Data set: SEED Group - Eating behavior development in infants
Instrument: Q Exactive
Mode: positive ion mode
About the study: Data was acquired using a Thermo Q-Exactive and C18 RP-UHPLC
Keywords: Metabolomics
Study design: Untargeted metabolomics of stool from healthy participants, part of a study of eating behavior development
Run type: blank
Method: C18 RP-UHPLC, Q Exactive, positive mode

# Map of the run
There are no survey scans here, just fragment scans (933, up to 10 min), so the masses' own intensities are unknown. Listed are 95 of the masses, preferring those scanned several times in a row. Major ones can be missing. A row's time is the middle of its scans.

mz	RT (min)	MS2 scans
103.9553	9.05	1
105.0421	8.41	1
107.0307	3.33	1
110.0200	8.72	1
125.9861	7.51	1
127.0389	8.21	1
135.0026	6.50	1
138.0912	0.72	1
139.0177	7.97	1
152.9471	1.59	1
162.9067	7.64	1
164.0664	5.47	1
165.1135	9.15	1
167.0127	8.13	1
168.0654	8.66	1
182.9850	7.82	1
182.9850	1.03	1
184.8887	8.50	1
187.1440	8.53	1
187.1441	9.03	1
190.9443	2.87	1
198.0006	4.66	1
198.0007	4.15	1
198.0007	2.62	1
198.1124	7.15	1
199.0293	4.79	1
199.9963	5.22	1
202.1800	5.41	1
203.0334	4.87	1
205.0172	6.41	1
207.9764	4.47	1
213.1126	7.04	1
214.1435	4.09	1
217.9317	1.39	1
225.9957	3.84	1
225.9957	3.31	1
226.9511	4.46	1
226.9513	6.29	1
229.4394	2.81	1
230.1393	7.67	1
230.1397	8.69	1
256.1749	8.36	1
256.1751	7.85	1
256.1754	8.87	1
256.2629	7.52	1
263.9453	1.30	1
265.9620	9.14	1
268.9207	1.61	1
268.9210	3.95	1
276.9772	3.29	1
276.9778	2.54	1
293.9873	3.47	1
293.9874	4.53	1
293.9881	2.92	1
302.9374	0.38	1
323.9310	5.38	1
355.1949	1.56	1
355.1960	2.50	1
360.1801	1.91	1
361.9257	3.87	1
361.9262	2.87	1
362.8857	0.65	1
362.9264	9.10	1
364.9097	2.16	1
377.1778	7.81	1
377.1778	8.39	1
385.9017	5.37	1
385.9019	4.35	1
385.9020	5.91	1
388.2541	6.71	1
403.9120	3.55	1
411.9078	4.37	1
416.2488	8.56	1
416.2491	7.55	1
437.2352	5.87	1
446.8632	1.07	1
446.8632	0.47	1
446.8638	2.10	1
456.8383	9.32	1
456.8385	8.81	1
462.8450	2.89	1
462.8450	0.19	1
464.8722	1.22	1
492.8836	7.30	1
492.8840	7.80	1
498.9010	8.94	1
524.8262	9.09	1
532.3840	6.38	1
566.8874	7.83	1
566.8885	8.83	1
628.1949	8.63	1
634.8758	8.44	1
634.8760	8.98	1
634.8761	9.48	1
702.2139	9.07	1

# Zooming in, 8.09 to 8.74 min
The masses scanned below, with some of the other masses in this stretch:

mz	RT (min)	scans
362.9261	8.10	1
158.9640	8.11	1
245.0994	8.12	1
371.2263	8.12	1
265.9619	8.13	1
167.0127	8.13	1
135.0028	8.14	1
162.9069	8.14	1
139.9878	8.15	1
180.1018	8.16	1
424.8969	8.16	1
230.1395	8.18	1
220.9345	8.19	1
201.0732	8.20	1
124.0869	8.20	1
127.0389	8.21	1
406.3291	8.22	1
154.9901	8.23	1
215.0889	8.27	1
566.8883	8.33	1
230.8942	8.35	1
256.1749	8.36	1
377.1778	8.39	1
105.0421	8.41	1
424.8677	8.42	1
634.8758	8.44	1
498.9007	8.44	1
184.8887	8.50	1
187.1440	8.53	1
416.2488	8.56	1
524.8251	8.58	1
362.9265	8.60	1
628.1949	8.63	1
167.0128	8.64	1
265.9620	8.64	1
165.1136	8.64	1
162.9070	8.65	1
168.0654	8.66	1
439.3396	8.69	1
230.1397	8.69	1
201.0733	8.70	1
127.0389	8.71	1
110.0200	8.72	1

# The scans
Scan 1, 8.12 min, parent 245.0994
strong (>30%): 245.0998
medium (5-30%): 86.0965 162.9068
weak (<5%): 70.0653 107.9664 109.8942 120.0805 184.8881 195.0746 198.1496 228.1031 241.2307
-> By mass alone: 120.0805 C8H10N+, 86.0965 C5H12N+, 70.0653 C4H8N+. Formula: undetermined. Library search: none.

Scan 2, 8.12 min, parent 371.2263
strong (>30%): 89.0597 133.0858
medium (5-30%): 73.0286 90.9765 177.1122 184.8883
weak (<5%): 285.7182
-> [M+H]+ of C16H34O9, probably Octaethylene glycol, OCCOCCOCCOCCOCCOCCOCCOCCO.
Peak formulas, by exact mass: 177.1122 = C8H17O4+ (*CCOCCOCCOCCO); 133.0858 = C6H13O3+ (*CCOCCOCCO); 89.0597 = C4H9O2+ (*CCOCCO); 73.0286 = C3H5O2+
Possible structures for C16H34O9 [M+H]+ (probability): 0.89 Octaethylene glycol, OCCOCCOCCOCCOCCOCCOCCOCCO; 0.11 other

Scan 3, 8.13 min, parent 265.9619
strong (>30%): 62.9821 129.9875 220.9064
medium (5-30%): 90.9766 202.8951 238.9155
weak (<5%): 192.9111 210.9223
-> Reads as inorganic or metal-containing ion.

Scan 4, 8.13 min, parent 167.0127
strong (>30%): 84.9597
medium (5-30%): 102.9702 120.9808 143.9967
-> Reads as inorganic or metal-containing ion.

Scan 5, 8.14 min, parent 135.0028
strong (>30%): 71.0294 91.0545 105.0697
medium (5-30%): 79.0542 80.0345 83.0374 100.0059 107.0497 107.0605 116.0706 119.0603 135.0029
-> Reads as inorganic or metal-containing ion. A better scan would help confirm this.

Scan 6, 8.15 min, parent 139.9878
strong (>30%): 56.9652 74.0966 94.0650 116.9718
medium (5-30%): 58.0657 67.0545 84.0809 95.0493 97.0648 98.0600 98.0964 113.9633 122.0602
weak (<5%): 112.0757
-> Reads as inorganic or metal-containing ion. A better scan would help confirm this.

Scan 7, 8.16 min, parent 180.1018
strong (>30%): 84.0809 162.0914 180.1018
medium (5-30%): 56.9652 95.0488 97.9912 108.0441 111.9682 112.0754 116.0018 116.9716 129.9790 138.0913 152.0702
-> Likely formula C10H13NO2 ([M+H]+, ion C10H14NO2+).
Peak formulas, by exact mass: 180.1018 = C10H14NO2+ precursor; 162.0914 = C10H12NO+ (H2O lost); 152.0702 = C8H10NO2+ (C2H4 lost); 138.0913 = C8H12NO+ (C2H2O lost); 112.0754 = C6H10NO+ (C4H4O lost); 108.0441 = C6H6NO+ (C4H8O lost); 95.0488 = C6H7O+ (C4H7NO lost); 84.0809 = C5H10N+ (C5H4O2 lost)
Possible structures for C10H13NO2 [M+H]+ (probability): 0.20 phenacetin, CCOc1ccc(NC(C)=O)cc1; 0.80 other

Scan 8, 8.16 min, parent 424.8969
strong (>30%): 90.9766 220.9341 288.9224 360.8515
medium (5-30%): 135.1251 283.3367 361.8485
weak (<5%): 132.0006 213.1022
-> Reads as inorganic or metal-containing ion.

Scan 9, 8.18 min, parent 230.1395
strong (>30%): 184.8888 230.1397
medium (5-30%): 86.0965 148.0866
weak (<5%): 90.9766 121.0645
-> Ion formula probably C11H20NO4+. The call may need more than this one scan.

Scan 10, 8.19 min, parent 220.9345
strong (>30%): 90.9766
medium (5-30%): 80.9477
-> Reads as inorganic or metal-containing ion.

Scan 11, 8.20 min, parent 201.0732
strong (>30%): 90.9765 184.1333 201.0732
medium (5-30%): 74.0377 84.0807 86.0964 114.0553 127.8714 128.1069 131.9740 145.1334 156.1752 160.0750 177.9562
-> Formula: undetermined. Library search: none.

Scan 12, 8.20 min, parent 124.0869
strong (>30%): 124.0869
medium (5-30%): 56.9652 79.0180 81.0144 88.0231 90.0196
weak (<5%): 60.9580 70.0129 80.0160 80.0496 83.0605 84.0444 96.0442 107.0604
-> Ion formula probably C6H10N3+.

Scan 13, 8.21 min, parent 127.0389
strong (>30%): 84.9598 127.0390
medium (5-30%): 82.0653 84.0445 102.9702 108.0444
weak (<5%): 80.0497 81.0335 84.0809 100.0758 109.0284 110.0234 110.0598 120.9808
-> Losses from the precursor: H2O to 109.0284. By mass alone: 109.0284 C6H5O2+, 81.0335 C5H5O+. Formula: undetermined. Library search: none.

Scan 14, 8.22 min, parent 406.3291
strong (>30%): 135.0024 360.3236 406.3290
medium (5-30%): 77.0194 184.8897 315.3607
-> Ion formula probably C23H45NNaO3+.
Peak formulas, by exact mass: 406.3290 = C23H45NNaO3+ precursor; 360.3236 = C22H43NNaO+ (CH2O2 lost)
Possible structures for C23H45NO3 [M+Na]+ (probability): 0.11 11-(dodecanoylamino)undecanoic acid, CCCCCCCCCCCC(=O)NCCCCCCCCCCC(=O)O; 0.04 Serinolamide A, CCCCCCCCCCCCCC=CCCC(=O)N(C)C(CO)COC; 0.85 other

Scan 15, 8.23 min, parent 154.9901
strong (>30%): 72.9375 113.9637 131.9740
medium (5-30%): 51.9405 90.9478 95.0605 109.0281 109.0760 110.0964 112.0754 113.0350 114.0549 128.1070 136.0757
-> Probably not a sample metabolite as such: iron adduct ion, FeC4H7N2O+.

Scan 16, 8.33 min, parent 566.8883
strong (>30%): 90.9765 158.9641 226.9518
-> Reads as salt cluster ion.

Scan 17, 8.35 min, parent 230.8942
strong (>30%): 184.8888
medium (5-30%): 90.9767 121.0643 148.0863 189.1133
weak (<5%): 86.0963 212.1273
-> Losses from the precursor: CH2O2 to 184.8888. Formula: undetermined. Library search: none.

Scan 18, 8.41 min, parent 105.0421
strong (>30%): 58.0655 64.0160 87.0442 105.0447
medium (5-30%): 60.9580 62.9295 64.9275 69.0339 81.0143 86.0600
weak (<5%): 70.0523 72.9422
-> Formula: undetermined. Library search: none.

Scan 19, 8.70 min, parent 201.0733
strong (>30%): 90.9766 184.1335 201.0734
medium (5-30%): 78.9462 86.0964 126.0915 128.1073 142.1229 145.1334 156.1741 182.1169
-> Formula: undetermined. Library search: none.

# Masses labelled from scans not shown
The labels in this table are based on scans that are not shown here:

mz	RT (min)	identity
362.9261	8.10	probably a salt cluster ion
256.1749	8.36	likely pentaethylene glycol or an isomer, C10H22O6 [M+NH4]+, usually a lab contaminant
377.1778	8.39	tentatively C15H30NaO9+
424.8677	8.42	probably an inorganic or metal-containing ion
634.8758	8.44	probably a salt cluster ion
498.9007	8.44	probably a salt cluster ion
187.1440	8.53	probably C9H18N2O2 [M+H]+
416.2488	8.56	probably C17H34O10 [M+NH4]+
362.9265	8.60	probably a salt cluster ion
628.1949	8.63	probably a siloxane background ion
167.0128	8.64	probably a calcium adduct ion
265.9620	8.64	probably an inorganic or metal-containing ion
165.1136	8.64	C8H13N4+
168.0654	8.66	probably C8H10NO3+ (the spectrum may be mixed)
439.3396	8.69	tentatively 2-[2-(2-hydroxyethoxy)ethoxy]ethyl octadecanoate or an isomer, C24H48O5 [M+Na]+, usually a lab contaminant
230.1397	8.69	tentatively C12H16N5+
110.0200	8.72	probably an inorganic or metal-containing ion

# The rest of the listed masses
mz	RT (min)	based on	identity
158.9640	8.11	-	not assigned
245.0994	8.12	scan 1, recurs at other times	not assigned (perhaps background, or a peak's tail)
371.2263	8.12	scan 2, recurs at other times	likely Octaethylene glycol, C16H34O9 [M+H]+, usually a lab contaminant (perhaps background, or a peak's tail)
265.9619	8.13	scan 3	probably an inorganic or metal-containing ion
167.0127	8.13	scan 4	probably an inorganic or metal-containing ion
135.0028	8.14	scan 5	probably an inorganic or metal-containing ion
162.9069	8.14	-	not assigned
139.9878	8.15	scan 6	probably an inorganic or metal-containing ion
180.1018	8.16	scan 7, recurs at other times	probably C10H13NO2 [M+H]+ (perhaps background, or a peak's tail)
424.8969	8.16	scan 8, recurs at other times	probably an inorganic or metal-containing ion (perhaps background, or a peak's tail)
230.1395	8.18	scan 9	tentatively C11H20NO4+
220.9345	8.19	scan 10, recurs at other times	probably an inorganic or metal-containing ion (perhaps background, or a peak's tail)
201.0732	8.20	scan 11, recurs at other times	not assigned (perhaps background, or a peak's tail)
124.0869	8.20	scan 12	tentatively C6H10N3+
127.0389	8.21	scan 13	not assigned
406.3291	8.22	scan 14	tentatively C23H45NNaO3+
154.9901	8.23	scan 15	probably an iron adduct ion
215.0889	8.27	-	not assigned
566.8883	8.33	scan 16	probably a salt cluster ion
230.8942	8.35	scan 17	not assigned
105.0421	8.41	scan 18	not assigned
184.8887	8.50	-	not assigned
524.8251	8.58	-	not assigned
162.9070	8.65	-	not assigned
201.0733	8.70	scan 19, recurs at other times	not assigned (perhaps background, or a peak's tail)
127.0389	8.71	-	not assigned